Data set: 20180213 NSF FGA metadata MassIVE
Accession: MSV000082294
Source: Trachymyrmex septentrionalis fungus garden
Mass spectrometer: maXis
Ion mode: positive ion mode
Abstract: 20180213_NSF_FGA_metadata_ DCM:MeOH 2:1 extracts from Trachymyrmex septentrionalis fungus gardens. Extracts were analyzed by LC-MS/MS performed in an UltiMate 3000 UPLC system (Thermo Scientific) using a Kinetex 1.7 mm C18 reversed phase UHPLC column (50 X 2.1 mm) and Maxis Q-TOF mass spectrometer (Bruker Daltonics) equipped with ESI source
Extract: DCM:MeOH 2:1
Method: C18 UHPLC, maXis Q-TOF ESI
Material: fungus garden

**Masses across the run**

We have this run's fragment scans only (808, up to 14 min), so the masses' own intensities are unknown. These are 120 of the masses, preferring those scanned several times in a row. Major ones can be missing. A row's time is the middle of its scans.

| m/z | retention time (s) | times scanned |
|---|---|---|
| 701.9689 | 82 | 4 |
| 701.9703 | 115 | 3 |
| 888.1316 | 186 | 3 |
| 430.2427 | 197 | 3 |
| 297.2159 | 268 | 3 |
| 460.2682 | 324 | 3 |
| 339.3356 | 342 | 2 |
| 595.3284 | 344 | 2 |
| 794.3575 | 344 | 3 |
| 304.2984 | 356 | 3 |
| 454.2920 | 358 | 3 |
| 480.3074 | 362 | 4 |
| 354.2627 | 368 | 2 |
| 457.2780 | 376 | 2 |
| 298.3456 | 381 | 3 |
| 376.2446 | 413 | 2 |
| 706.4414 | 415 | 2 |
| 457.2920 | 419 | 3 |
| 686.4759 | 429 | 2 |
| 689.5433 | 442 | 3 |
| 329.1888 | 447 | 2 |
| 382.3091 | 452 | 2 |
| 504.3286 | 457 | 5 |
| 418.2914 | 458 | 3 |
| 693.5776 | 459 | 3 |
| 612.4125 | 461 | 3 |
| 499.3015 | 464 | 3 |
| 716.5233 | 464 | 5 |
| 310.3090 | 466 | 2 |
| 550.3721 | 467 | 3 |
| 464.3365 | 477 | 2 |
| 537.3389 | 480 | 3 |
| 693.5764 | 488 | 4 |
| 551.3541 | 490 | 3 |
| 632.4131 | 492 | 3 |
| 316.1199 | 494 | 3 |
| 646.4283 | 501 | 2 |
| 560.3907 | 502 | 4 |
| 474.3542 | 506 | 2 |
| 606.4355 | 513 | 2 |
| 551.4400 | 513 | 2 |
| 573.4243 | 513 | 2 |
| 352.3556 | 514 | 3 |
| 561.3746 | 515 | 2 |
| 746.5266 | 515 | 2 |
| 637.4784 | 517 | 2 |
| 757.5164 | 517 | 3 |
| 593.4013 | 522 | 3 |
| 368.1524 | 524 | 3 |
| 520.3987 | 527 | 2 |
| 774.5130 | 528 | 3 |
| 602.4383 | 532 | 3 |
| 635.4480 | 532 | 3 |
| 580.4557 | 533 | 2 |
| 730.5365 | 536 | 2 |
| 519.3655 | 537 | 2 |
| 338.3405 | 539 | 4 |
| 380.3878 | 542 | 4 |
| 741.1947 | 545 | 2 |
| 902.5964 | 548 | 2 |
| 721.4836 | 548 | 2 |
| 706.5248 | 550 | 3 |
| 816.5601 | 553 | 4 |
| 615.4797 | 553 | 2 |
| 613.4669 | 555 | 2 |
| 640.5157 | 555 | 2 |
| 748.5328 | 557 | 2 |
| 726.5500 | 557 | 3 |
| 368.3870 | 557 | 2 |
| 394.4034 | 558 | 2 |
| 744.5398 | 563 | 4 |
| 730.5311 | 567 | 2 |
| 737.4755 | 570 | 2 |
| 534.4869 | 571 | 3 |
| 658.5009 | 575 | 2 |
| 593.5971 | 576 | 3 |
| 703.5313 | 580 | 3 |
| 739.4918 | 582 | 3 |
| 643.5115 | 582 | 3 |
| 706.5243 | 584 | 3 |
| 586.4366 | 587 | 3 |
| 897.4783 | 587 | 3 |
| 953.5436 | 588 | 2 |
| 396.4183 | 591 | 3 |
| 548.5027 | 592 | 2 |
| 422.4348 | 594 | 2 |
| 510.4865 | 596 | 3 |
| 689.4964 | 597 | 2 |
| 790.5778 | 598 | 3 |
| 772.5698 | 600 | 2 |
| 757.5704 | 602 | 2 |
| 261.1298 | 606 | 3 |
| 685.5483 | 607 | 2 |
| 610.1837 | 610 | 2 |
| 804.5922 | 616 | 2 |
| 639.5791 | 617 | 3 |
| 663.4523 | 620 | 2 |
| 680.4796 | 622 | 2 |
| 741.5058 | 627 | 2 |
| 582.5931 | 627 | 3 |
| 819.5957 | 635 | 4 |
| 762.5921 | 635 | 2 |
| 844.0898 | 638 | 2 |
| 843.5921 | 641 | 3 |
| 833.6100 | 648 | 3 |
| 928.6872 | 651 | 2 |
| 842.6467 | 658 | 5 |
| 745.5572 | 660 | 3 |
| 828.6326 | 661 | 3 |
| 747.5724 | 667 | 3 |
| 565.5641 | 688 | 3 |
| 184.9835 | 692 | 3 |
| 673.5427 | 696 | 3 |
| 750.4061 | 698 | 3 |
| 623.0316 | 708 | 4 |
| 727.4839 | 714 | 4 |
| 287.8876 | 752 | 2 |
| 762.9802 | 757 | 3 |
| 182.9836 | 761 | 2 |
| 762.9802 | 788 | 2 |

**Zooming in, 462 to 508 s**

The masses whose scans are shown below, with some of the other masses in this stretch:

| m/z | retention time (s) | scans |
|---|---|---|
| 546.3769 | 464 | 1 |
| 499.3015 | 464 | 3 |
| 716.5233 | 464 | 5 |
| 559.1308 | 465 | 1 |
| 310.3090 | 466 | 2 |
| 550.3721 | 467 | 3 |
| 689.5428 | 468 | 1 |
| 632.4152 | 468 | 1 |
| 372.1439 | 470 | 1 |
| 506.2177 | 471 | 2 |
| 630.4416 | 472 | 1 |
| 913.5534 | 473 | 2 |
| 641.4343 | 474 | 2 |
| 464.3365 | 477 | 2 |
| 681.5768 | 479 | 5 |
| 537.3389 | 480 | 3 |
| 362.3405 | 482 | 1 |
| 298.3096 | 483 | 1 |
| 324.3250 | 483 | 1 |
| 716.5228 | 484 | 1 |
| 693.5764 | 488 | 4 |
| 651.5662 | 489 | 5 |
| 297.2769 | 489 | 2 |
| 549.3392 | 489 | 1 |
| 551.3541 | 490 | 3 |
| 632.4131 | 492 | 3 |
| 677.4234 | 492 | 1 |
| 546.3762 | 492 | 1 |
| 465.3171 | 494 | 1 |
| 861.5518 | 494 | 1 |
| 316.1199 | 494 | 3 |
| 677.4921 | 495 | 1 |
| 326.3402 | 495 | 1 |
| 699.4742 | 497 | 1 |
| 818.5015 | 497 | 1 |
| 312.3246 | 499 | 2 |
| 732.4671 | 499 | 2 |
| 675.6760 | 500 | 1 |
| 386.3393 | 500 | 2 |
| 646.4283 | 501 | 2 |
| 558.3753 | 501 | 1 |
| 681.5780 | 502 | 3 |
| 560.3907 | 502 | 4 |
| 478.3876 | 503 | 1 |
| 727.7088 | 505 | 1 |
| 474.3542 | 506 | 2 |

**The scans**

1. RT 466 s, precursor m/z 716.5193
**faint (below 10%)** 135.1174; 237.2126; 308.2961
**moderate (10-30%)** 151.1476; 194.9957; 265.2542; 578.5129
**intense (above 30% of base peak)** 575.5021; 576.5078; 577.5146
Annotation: Level 3: PE 34:2 | C39H74NO8P | [M+H]+. Sum composition; the individual chains are not resolved.
Assigned peaks:
  135.1174: C10H15+
  151.1476: C11H19+
  265.2542: C18H33O+
  308.2961: C20H38NO+
  575.5021: C37H67O4+
  577.5146: C37H69O4+
  578.5129: C36H68NO4+

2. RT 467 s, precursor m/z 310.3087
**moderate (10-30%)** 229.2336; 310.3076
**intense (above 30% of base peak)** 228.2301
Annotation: Ion C20H40NO+, likely [M+H]+ of C20H39NO; structure open. Estimated probability 0.92.
Chance of each structure for C20H39NO [M+H]+:
  N-cyclohexyltetradecanamide, CCCCCCCCCCCCCC(=O)NC1CCCCC1, p=0.46
  not listed, p=0.54
Assigned peaks:
  228.2301: C14H30NO+ loss of C6H10
  310.3076: precursor

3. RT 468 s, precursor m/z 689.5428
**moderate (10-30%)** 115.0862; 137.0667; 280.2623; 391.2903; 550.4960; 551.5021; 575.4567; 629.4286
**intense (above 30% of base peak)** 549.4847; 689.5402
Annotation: Best ion formula, uncertain: C36H73N4O8+. This spectrum alone may not be enough to confirm it. Estimated probability 0.56.
Assigned peaks:
  115.0862: C5H11N2O+
  280.2623: C18H34NO+
  391.2903: C18H39N4O5+
  550.4960: C33H64N3O3+
  689.5402: precursor

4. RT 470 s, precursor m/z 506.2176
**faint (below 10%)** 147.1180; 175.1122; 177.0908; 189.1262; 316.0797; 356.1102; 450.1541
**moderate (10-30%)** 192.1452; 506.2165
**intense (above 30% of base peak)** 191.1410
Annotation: Best ion formula, uncertain: C30H36NO2S2+. Estimated probability 0.58.
Assigned peaks:
  191.1410: C13H19O+
  506.2165: precursor

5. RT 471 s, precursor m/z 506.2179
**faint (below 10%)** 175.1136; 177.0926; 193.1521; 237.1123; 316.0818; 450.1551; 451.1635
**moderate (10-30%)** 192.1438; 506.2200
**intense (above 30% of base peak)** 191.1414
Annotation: Best ion formula, uncertain: C30H36NO2S2+. Estimated probability 0.58.
Assigned peaks:
  191.1414: C13H19O+
  316.0818: C17H18NOS2+
  506.2200: precursor

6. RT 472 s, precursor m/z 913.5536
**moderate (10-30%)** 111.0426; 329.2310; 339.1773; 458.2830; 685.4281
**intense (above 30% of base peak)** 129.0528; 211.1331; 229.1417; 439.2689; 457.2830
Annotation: No confident formula. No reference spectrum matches.

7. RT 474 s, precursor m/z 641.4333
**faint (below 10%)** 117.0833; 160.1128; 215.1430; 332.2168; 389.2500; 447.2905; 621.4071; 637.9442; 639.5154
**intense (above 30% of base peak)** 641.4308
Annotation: By mass alone: 160.1128 C11H14N+. No confident formula. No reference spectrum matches.

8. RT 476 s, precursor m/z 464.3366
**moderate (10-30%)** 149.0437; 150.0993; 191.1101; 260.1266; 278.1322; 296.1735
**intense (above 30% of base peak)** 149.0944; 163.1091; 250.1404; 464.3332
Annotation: Best ion formula, uncertain: C27H46NO5+. A better scan would help confirm this. Some main peaks are unassigned, so the spectrum may be mixed.

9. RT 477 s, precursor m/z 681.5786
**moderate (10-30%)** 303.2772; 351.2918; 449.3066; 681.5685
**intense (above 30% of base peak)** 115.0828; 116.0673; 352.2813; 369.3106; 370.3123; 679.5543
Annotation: Best ion formula, uncertain: C40H77N2O6+.

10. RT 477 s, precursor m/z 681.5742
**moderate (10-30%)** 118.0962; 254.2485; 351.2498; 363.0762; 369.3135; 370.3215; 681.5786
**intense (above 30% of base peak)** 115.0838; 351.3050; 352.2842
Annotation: Best ion formula, uncertain: C40H77N2O6+.

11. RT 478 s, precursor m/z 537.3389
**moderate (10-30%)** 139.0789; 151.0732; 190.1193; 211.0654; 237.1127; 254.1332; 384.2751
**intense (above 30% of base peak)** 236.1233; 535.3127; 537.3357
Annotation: No confident formula. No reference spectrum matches.

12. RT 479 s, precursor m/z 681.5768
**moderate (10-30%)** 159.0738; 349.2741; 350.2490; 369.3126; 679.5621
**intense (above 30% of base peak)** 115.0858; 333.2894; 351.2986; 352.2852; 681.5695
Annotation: Best ion formula, uncertain: C40H77N2O6+. Estimated probability 0.81. Class: Carboxylic acids and derivatives.
Assigned peaks:
  115.0858: C5H11N2O+
  333.2894: C21H37N2O+
  349.2741: C22H37O3+
  350.2490: C24H32NO+
  351.2986: C21H39N2O2+
  352.2852: C21H38NO3+
  681.5695: precursor

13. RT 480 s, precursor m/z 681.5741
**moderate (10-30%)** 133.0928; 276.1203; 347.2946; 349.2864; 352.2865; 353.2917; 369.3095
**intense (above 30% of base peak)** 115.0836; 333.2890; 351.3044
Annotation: Best ion formula, uncertain: C40H77N2O6+. Estimated probability 0.61.
Chance of each structure for C40H76N2O6 [M+H]+:
  CCCCCCCCCCCCCC(CC(=O)NC(CCCN)C(=O)O)OC(=O)C(O)CCCCCCCCC1CC1CCCCCC, p=0.20
  CCCCCCCCCCCCCC(CC(=O)NC(CCCN)C(=O)O)OC(=O)CC(O)CCCCCCCC1CC1CCCCCC, p=0.04
  not listed, p=0.76
Assigned peaks:
  276.1203: C15H18NO4+
  333.2890: C21H37N2O+
  347.2946: C23H39O2+
  351.3044: C26H39+
  369.3095: C21H41N2O3+

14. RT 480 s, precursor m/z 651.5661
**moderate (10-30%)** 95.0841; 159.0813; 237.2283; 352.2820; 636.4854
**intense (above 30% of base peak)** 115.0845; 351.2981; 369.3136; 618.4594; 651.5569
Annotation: Best ion formula, uncertain: C39H75N2O5+.

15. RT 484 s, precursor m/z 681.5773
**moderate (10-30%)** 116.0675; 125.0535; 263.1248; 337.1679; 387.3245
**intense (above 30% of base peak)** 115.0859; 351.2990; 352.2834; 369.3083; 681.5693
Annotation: Best ion formula, uncertain: C40H77N2O6+. Estimated probability 0.84.
Assigned peaks:
  115.0859: C5H11N2O+
  263.1248: C10H19N2O6+
  351.2990: C21H39N2O2+
  352.2834: C21H38NO3+
  369.3083: C21H41N2O3+
  681.5693: precursor

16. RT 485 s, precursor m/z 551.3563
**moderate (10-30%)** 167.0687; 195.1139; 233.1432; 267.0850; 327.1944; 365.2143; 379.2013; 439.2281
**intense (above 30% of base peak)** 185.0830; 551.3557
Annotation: Best ion formula, uncertain: C29H52NaO8+. A better scan would help confirm this.

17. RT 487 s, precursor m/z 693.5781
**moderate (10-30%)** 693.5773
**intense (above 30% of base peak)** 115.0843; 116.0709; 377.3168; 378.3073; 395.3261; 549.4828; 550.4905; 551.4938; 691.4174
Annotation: By mass alone: 116.0709 C5H10NO2+. No confident formula. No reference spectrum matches.

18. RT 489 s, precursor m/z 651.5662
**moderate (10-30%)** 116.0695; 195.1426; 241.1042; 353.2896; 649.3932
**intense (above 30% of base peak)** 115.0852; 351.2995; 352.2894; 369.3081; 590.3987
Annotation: Best ion formula, uncertain: C39H75N2O5+. Estimated probability 0.54.
Assigned peaks:
  115.0852: C5H11N2O+
  116.0695: C5H10NO2+
  351.2995: C21H39N2O2+
  369.3081: C21H41N2O3+

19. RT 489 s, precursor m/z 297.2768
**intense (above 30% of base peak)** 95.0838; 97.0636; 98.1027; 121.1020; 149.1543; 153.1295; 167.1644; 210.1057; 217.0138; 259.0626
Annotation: Best ion formula, uncertain: C19H37O2+. A better scan would help confirm this. Some main peaks are unassigned, so the spectrum may be mixed.

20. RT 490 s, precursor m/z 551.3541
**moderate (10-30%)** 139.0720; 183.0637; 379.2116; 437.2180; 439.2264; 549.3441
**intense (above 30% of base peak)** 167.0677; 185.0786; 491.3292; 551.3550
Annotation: Ion C29H52NaO8+, likely [M+Na]+ of C29H52O8; structure open. Estimated probability 0.83.
Assigned peaks:
  139.0720: C6H12NaO2+
  167.0677: C7H12NaO3+
  185.0786: C7H14NaO4+
  439.2264: C21H36NaO8+
  491.3292: C27H48NaO6+ loss of C2H4O2
  551.3550: precursor

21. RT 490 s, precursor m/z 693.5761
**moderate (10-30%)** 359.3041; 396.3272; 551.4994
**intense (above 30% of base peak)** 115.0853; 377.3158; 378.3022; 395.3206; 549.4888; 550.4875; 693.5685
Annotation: By mass alone: 115.0853 C5H11N2O+. No confident formula. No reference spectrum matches.

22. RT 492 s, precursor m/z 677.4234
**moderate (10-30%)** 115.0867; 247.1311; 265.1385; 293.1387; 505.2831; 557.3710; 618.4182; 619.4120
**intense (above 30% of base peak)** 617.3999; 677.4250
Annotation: Precursor loses C2H4O2 to 617.3999. By mass alone: 115.0867 C5H11N2O+. No confident formula. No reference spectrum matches.

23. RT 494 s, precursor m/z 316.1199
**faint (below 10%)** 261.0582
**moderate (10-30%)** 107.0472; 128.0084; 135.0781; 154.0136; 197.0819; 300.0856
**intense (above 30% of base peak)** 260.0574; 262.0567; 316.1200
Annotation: [M+H]+ of C17H18ClN3O; best candidate, uncertain: Bumetrizole, Cc1cc(-n2nc3ccc(Cl)cc3n2)c(O)c(C(C)(C)C)c1. A better scan would help confirm this. Estimated probability 0.57.
Chance of each structure for C17H18ClN3O [M+H]+:
  Bumetrizole, Cc1cc(-n2nc3ccc(Cl)cc3n2)c(O)c(C(C)(C)C)c1, p=0.57
  not listed, p=0.43
Assigned peaks:
  197.0819: C10H14ClN2+
  260.0574: C13H11ClN3O+ loss of C4H8
  316.1200: precursor

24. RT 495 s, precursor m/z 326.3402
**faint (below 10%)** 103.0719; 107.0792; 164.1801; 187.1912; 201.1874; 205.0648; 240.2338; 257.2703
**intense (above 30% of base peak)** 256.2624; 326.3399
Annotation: [M+H]+ of C21H43NO; probably amylamine-C16:0, CCCCCCCCCCCCCCCC(=O)NCCCCC or a near isomer. Estimated probability 0.74.
Chance of each structure for C21H43NO [M+H]+:
  amylamine-C16:0, CCCCCCCCCCCCCCCC(=O)NCCCCC, p=0.11
  not listed, p=0.89
Assigned peaks:
  256.2624: C16H34NO+ loss of C5H10
  326.3399: precursor

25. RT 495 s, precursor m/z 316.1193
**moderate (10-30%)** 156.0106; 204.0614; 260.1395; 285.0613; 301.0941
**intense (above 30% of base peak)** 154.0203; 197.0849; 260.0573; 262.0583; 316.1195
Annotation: [M+H]+ of C17H18ClN3O; best candidate, uncertain: Bumetrizole, Cc1cc(-n2nc3ccc(Cl)cc3n2)c(O)c(C(C)(C)C)c1.

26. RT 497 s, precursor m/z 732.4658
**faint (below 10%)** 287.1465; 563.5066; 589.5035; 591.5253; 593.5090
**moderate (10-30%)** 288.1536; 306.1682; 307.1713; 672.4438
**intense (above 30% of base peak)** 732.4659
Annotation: Precursor loses C2H4O2 to 672.4438. No confident formula. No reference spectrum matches.

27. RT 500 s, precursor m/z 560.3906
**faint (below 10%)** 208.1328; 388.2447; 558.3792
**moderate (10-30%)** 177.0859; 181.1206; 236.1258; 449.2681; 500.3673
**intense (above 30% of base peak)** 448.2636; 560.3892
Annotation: Ion C31H55NNaO6+, likely [M+Na]+ of C31H55NO6; structure open. A better scan would help confirm this. Estimated probability 0.78.
Assigned peaks:
  208.1328: C12H18NO2+
  388.2447: C21H35NNaO4+
  448.2636: C23H39NNaO6+
  500.3673: C29H51NNaO4+ loss of C2H4O2
  560.3892: precursor

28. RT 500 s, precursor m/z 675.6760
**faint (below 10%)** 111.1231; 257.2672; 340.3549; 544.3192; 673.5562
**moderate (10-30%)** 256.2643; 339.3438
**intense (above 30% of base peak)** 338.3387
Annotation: Composition C44H87N2O2+; not identified further. Estimated probability 0.96.
Assigned peaks:
  256.2643: C16H34NO+
  338.3387: C22H44NO+

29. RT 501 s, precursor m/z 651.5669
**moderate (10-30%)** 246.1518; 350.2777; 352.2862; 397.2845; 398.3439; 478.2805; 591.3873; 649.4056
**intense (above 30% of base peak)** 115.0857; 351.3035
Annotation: By mass alone: 115.0857 C5H11N2O+. No confident formula. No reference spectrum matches.

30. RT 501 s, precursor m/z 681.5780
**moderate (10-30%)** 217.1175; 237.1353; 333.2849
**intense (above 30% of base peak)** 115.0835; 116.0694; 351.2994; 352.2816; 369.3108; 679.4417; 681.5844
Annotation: Best ion formula, uncertain: C40H77N2O6+.

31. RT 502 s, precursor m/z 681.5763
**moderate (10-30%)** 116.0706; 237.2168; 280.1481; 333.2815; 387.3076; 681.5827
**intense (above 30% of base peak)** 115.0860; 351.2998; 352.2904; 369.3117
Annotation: Ion C40H77N2O6+, likely [M+H]+ of C40H76N2O6; structure open. Estimated probability 0.79.
Assigned peaks:
  115.0860: C5H11N2O+
  116.0706: C5H10NO2+
  351.2998: C21H39N2O2+
  387.3076: C22H43O5+
  681.5827: precursor

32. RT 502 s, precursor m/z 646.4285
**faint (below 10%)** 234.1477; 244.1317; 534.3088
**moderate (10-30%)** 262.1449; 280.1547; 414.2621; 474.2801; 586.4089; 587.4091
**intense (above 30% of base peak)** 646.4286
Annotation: Best ion formula, uncertain: C35H61NNaO8+. Estimated probability 0.69.
Assigned peaks:
  262.1449: C15H20NO3+
  280.1547: C15H22NO4+
  414.2621: C23H37NNaO4+
  474.2801: C25H41NNaO6+
  646.4286: precursor

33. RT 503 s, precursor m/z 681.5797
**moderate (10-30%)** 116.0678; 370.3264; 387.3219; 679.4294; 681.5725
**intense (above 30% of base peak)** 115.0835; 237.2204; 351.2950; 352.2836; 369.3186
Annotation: Best ion formula, uncertain: C40H77N2O6+. A better scan would help confirm this.

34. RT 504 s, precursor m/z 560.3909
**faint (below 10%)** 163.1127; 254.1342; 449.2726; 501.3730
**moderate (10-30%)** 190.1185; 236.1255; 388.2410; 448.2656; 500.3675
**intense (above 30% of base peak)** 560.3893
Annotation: Ion C31H55NNaO6+, likely [M+Na]+ of C31H55NO6; structure open. Estimated probability 0.83.
Assigned peaks:
  163.1127: C11H15O+
  190.1185: C10H17NNaO+
  236.1255: C11H19NNaO3+
  254.1342: C11H21NNaO4+
  448.2656: C23H39NNaO6+
  500.3675: C29H51NNaO4+ loss of C2H4O2
  560.3893: precursor

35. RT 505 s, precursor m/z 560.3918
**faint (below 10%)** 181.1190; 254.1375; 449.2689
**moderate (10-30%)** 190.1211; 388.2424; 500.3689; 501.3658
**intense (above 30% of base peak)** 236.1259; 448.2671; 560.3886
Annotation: Ion C31H55NNaO6+, likely [M+Na]+ of C31H55NO6; structure open. Estimated probability 0.80.
Assigned peaks:
  181.1190: C9H18NaO2+
  388.2424: C21H35NNaO4+
  448.2671: C23H39NNaO6+
  500.3689: C29H51NNaO4+ loss of C2H4O2
  560.3886: precursor

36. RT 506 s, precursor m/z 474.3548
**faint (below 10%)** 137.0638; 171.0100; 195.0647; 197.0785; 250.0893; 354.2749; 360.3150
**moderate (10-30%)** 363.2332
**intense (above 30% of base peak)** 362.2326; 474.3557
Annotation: Best ion formula, uncertain: C29H48NO4+. A better scan would help confirm this. Estimated probability 0.81.
Assigned peaks:
  195.0647: C10H11O4+
  362.2326: C21H32NO4+
  474.3557: precursor

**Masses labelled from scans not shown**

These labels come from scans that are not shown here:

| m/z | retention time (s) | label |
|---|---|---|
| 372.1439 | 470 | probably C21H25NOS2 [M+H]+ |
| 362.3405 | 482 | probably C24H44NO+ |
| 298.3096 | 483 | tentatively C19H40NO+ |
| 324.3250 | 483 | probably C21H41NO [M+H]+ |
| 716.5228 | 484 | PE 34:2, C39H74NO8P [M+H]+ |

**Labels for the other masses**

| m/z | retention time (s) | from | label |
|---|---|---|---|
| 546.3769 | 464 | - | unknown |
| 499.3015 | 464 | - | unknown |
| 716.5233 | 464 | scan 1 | PE 34:2, C39H74NO8P [M+H]+ |
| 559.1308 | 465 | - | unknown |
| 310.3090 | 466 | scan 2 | probably C20H39NO [M+H]+ |
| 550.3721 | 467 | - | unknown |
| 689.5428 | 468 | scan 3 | tentatively C36H73N4O8+ |
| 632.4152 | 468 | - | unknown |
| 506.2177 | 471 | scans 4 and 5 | tentatively C30H36NO2S2+ |
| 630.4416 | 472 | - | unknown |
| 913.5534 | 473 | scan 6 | unknown |
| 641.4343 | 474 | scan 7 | unknown |
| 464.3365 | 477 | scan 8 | tentatively C27H46NO5+ (the spectrum may be mixed) |
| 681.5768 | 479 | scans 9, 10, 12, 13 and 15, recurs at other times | tentatively C40H77N2O6+ (perhaps background, or a peak's tail) |
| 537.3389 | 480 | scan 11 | unknown |
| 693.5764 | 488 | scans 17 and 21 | unknown |
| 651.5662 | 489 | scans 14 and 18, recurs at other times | tentatively C39H75N2O5+ (perhaps background, or a peak's tail) |
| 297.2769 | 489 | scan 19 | tentatively C19H37O2+ (the spectrum may be mixed) |
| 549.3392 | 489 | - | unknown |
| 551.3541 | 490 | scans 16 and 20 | probably C29H52O8 [M+Na]+ |
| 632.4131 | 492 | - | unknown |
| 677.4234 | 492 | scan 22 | unknown |
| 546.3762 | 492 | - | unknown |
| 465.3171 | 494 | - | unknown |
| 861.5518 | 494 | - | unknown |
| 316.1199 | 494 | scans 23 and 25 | tentatively Bumetrizole, C17H18ClN3O [M+H]+, usually a lab contaminant |
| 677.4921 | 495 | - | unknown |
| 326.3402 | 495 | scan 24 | likely amylamine-C16:0 or an isomer, C21H43NO [M+H]+, usually a lab contaminant |
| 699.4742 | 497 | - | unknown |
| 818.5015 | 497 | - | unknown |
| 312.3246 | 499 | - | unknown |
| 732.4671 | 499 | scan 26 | unknown |
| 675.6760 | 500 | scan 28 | C44H87N2O2+ |
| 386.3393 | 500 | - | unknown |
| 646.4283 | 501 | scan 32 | tentatively C35H61NNaO8+ |
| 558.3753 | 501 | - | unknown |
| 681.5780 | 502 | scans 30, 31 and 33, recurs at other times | probably C40H76N2O6 [M+H]+ (perhaps background, or a peak's tail) |
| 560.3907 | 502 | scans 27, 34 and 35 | probably C31H55NO6 [M+Na]+ |
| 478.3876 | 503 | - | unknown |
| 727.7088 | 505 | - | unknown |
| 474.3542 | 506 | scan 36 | tentatively C29H48NO4+ |